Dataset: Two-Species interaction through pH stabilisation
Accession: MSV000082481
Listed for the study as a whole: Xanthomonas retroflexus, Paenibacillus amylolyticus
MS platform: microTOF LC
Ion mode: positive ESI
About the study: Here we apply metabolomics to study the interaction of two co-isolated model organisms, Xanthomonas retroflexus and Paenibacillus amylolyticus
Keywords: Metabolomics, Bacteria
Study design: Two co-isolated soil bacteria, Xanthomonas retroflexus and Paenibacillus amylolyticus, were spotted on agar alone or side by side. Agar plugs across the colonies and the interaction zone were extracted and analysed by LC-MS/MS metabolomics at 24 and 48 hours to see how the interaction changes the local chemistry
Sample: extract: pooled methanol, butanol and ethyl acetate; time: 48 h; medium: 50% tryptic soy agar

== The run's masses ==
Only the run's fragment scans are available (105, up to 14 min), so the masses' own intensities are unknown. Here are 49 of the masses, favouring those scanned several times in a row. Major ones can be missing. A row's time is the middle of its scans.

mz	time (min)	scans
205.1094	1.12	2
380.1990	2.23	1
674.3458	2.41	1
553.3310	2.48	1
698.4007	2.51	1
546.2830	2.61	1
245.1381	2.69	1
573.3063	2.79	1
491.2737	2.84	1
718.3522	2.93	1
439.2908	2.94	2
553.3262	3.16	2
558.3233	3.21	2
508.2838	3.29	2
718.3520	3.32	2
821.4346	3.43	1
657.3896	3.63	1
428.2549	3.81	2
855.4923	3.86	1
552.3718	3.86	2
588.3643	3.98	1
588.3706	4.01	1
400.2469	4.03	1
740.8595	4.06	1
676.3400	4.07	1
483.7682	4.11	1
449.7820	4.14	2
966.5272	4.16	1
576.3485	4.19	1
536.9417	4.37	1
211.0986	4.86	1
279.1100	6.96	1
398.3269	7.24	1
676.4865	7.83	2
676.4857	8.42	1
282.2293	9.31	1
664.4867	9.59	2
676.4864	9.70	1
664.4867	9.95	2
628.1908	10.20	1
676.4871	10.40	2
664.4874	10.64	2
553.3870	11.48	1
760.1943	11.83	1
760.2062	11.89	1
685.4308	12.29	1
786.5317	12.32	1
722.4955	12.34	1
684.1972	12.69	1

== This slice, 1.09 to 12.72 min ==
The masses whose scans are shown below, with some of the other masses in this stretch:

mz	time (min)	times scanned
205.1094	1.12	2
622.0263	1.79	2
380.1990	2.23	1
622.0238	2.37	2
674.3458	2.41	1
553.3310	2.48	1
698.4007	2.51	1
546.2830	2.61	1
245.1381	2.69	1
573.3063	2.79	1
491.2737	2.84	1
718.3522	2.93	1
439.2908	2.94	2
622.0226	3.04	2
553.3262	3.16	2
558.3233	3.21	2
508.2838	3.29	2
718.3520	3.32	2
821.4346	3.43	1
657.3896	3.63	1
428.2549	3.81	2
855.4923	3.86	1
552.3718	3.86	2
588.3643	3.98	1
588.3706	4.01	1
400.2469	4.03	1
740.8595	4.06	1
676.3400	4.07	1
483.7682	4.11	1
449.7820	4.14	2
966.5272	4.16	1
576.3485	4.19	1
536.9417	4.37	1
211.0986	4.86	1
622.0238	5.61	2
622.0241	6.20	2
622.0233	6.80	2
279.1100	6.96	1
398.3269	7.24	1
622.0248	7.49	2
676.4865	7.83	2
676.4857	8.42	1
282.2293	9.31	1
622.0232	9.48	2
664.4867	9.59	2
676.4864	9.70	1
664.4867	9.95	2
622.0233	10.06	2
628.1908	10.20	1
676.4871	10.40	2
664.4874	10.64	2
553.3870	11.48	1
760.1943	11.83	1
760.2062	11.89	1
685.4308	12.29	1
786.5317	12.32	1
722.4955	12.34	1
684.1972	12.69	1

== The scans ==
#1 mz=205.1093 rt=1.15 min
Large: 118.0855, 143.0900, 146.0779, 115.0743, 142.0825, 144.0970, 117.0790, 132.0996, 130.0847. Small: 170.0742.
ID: Reads as calcium adduct ion (CaC6H19N3O2+). This scan alone may not settle the call. Estimated probability 0.67.

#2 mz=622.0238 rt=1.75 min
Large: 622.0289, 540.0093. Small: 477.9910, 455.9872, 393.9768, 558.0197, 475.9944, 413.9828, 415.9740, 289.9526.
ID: Reads as inorganic or metal-containing ion. This scan alone may not settle the call. Estimated probability 0.73.

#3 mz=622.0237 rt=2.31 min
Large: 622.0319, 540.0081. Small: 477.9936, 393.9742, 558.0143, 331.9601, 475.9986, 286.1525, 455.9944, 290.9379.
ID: Reads as inorganic or metal-containing ion. This scan alone may not settle the call. Estimated probability 0.72.

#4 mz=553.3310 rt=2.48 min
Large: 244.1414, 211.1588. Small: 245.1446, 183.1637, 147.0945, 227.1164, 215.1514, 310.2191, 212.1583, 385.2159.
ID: Ion C26H45N6O7+, likely [M+H]+ of C26H44N6O7; structure open. This scan alone may not settle the call. Estimated probability 0.79.
Peak assignments: 310.2191 C21H28NO+; 244.1414 C9H18N5O3+; 215.1514 C9H19N4O2+
Candidates for C26H44N6O7 [M+H]+, with the chance of each: CC(C)CC(N)C(=O)N1CCCC1C(=O)NC(C(=O)N1CCCC1C(=O)NC(CCC(N)=O)C(=O)O)C(C)C, p=0.37; CCC(C)C(N)C(=O)N1CCCC1C(=O)NC(C(=O)N1CCCC1C(=O)NC(CCC(N)=O)C(=O)O)C(C)C (in silico), p=0.03; none of these, p=0.60

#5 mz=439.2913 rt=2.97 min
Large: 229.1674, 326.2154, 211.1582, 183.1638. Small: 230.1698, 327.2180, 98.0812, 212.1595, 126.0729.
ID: Ion C22H39N4O5+, likely [M+H]+ of C22H38N4O5; structure open. This scan alone may not settle the call. Estimated probability 0.89.
Peak assignments: 326.2154 C21H28NO2+; 229.1674 C10H21N4O2+
Candidates for C22H38N4O5 [M+H]+, with the chance of each: CC(C)CC(N)C(=O)N1CCCC1C(=O)N1CCCC1C(=O)NC(CC(C)C)C(=O)O, p=0.10; CCC(C)C(N)C(=O)N1CCCC1C(=O)N1CCCC1C(=O)NC(CC(C)C)C(=O)O (in silico), p=0.05; CCC(C)C(N)C(=O)N1CCCC1C(=O)N1CCCC1C(=O)NC(C(=O)O)C(C)CC (in silico), p=0.04; CCC(C)C(NC(=O)C1CCCN1C(=O)C1CCCN1C(=O)C(N)CC(C)C)C(=O)O (in silico), p=0.03; none of these, p=0.78

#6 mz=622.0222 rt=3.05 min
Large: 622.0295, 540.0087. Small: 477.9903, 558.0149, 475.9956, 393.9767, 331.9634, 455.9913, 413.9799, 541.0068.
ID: Reads as inorganic or metal-containing ion. This scan alone may not settle the call. Estimated probability 0.70.

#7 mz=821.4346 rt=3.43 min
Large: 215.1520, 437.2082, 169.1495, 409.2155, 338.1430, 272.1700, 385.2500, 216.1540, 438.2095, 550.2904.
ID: Ion C38H61N8O12+, likely [M+H]+ of C38H60N8O12; structure open. This scan alone may not settle the call. Estimated probability 0.75.
Peak assignments: 215.1520 C9H19N4O2+
Candidates for C38H60N8O12 [M+H]+, with the chance of each: CC(C)CC(NC(=O)C(NC(=O)C1CCCN1C(=O)C(CCC(=O)O)NC(=O)C1CCC(=O)N1)C(C)C)C(=O)NCC(=O)N1CCCC1C(=O)NC(C(=O)O)C(C)C (in silico), p=0.14; none of these, p=0.86

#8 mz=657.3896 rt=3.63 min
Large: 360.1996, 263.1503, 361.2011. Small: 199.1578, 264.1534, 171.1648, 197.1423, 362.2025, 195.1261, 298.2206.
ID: Likely CC(C)C(N)C(=O)NC(C(=O)NC(C(=O)N1CCCC1C(=O)N1CCCC1C(=O)NC(Cc1ccccc1)C(=O)O)C(C)C)C(C)C or a close isomer (C34H52N6O7, [M+H]+). Estimated probability 0.76.

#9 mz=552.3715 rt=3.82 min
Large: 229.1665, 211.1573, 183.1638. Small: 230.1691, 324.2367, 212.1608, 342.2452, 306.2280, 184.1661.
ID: Tentative composition C28H50N5O6+. This scan alone may not settle the call. Estimated probability 0.53.
Peak assignments: 342.2452 C22H32NO2+; 324.2367 C15H34NO6+; 229.1665 C10H21N4O2+; 211.1573 C10H19N4O+

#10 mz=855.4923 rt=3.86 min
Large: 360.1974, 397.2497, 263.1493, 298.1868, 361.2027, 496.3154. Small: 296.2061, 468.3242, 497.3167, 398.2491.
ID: Ion C43H67N8O10+, likely [M+H]+ of C43H66N8O10; structure open. Estimated probability 0.71.
Candidates for C43H66N8O10 [M+H]+, with the chance of each: CC(C)C(NC(=O)C(NC(=O)C1CCCN1C(=O)C(N)C(C)O)C(C)C)C(=O)NC(C(=O)N1CCCC1C(=O)N1CCCC1C(=O)NC(Cc1ccccc1)C(=O)O)C(C)C, p=0.16; none of these, p=0.84

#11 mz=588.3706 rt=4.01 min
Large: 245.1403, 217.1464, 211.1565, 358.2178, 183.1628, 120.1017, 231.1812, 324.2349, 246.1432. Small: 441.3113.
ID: Ion C31H50N5O6+, likely [M+H]+ of C31H49N5O6; structure open. This scan alone may not settle the call. Estimated probability 0.79.
Peak assignments: 358.2178 C20H28N3O3+; 324.2349 C22H30NO+; 231.1812 C10H23N4O2+; 211.1565 C10H19N4O+; 120.1017 C5H14NO2+
Candidates for C31H49N5O6 [M+H]+, with the chance of each: CCC(C)C(NC(=O)C(NC(=O)C1CCCN1C(=O)C(N)Cc1ccccc1)C(C)CC)C(=O)NC(C(=O)O)C(C)C, p=0.11; CCC(C)C(NC(=O)C1CCCN1C(=O)C(N)Cc1ccccc1)C(=O)NC(CC(C)C)C(=O)NC(C(=O)O)C(C)C, p=0.03; none of these, p=0.86

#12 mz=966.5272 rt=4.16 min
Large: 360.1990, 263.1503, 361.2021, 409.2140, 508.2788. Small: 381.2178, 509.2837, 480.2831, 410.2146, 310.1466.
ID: Tentative composition C48H72N9O12+. This scan alone may not settle the call. Estimated probability 0.72.

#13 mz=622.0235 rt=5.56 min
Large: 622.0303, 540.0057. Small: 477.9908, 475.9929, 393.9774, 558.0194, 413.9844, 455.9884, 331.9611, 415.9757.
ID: Reads as inorganic or metal-containing ion. This scan alone may not settle the call. Estimated probability 0.65.

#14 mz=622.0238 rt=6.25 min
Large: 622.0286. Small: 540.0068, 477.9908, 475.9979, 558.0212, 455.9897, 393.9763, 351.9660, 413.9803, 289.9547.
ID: Reads as inorganic or metal-containing ion. This scan alone may not settle the call. Estimated probability 0.74.

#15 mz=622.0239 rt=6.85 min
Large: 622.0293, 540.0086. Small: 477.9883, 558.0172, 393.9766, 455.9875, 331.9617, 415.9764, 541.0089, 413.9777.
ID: Reads as inorganic or metal-containing ion. This scan alone may not settle the call. Estimated probability 0.71.

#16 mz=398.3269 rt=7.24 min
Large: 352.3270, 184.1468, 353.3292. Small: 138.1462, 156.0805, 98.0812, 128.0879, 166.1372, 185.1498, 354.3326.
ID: Tentative composition C23H44NO4+. This scan alone may not settle the call. Estimated probability 0.71.
Peak assignments: 352.3270 C22H42NO2+; 156.0805 C11H10N+

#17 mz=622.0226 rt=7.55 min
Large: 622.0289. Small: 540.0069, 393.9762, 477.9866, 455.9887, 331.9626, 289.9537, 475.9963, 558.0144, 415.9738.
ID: Reads as inorganic or metal-containing ion. This scan alone may not settle the call. Estimated probability 0.64.

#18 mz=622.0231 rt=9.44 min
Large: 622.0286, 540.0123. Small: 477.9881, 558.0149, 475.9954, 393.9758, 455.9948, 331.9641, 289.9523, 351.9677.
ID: Reads as inorganic or metal-containing ion. This scan alone may not settle the call. Estimated probability 0.74.

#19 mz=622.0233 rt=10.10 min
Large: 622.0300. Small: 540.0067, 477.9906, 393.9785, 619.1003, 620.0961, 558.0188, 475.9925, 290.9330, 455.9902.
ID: Reads as inorganic or metal-containing ion. This scan alone may not settle the call. Estimated probability 0.76.

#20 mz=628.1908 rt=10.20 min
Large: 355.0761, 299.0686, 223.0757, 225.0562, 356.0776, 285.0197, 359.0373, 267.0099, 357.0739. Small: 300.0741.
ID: Composition C27H34NO16+; not identified further. This scan alone may not settle the call. Estimated probability 0.93.
Peak assignments: 299.0686 C20H11O3+; 225.0562 C14H9O3+; 223.0757 C15H11O2+

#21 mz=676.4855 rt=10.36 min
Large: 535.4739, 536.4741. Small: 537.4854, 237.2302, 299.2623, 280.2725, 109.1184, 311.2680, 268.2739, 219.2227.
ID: Tentative composition C36H71NO8P+. This scan alone may not settle the call. Estimated probability 0.70.
Peak assignments: 535.4739 C34H63O4+

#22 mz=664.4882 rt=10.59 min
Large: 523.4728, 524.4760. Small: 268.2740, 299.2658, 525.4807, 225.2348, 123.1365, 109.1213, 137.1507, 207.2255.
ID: Tentative composition C35H71NO8P+. This scan alone may not settle the call. Estimated probability 0.71.
Peak assignments: 523.4728 C33H63O4+

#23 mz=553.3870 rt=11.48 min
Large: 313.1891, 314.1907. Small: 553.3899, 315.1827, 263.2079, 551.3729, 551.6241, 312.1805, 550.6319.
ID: Tentative composition C30H58NaO5S+. This scan alone may not settle the call. Much of the strong signal is not assigned to this ion.

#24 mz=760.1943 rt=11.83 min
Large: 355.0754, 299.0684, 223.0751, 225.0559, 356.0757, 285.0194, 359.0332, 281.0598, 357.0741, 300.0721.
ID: Reads as siloxane background ion. This scan alone may not settle the call. Estimated probability 0.93.

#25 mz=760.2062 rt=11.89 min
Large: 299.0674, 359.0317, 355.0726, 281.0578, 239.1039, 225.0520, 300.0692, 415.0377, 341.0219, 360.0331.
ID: Reads as siloxane background ion. This scan alone may not settle the call. Estimated probability 0.92.

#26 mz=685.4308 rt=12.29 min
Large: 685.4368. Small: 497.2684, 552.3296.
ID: Tentative composition C42H63NaO4P+. This ion alone may not settle the call.

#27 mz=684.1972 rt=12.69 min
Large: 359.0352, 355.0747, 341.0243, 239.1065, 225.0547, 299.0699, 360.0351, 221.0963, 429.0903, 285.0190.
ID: Reads as siloxane background ion. This scan alone may not settle the call. Estimated probability 0.89.

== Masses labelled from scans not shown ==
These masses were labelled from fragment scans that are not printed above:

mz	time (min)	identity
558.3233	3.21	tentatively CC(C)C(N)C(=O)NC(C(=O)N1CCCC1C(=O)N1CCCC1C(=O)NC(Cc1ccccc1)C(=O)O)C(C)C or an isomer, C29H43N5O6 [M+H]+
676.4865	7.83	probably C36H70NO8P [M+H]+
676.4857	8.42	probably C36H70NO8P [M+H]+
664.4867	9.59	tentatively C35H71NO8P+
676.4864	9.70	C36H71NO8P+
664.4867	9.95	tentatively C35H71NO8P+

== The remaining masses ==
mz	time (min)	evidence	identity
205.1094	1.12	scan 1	probably a calcium adduct ion
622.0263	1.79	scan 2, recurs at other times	probably an inorganic or metal-containing ion (perhaps background, or a peak's tail)
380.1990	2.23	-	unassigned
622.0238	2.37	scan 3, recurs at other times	probably an inorganic or metal-containing ion (perhaps background, or a peak's tail)
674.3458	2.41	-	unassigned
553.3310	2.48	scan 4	probably C26H44N6O7 [M+H]+
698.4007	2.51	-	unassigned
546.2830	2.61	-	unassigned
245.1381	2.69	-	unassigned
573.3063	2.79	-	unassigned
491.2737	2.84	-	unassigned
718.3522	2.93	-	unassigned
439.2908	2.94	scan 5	probably C22H38N4O5 [M+H]+
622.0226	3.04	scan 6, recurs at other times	probably an inorganic or metal-containing ion (perhaps background, or a peak's tail)
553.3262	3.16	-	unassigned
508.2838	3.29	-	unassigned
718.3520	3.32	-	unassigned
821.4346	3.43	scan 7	probably C38H60N8O12 [M+H]+
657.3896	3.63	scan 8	likely CC(C)C(N)C(=O)NC(C(=O)NC(C(=O)N1CCCC1C(=O)N1CCCC1C(=O)NC(Cc1ccccc1)C(=O)O)C(C)C)C(C)C or an isomer, C34H52N6O7 [M+H]+
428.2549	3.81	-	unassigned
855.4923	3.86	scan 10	probably C43H66N8O10 [M+H]+
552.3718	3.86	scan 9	tentatively C28H50N5O6+
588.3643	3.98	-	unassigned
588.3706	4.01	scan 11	probably C31H49N5O6 [M+H]+
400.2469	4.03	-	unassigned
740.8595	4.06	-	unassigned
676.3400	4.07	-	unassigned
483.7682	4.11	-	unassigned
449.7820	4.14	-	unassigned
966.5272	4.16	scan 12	tentatively C48H72N9O12+
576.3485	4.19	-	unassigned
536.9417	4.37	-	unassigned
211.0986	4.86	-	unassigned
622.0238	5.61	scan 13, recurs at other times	probably an inorganic or metal-containing ion (perhaps background, or a peak's tail)
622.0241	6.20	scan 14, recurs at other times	probably an inorganic or metal-containing ion (perhaps background, or a peak's tail)
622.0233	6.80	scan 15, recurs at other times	probably an inorganic or metal-containing ion (perhaps background, or a peak's tail)
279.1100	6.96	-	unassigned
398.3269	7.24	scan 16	tentatively C23H44NO4+
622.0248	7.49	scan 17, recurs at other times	probably an inorganic or metal-containing ion (perhaps background, or a peak's tail)
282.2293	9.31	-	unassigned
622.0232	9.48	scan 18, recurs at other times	probably an inorganic or metal-containing ion (perhaps background, or a peak's tail)
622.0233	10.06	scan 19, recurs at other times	probably an inorganic or metal-containing ion (perhaps background, or a peak's tail)
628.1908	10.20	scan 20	probably C27H34NO16+
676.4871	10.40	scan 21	tentatively C36H71NO8P+
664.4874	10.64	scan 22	tentatively C35H71NO8P+
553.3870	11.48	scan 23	tentatively C30H58NaO5S+ (the spectrum may be mixed)
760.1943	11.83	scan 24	probably a siloxane background ion
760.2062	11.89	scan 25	probably a siloxane background ion
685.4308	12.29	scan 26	tentatively C42H63NaO4P+
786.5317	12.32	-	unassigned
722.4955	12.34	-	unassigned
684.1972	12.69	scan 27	probably a siloxane background ion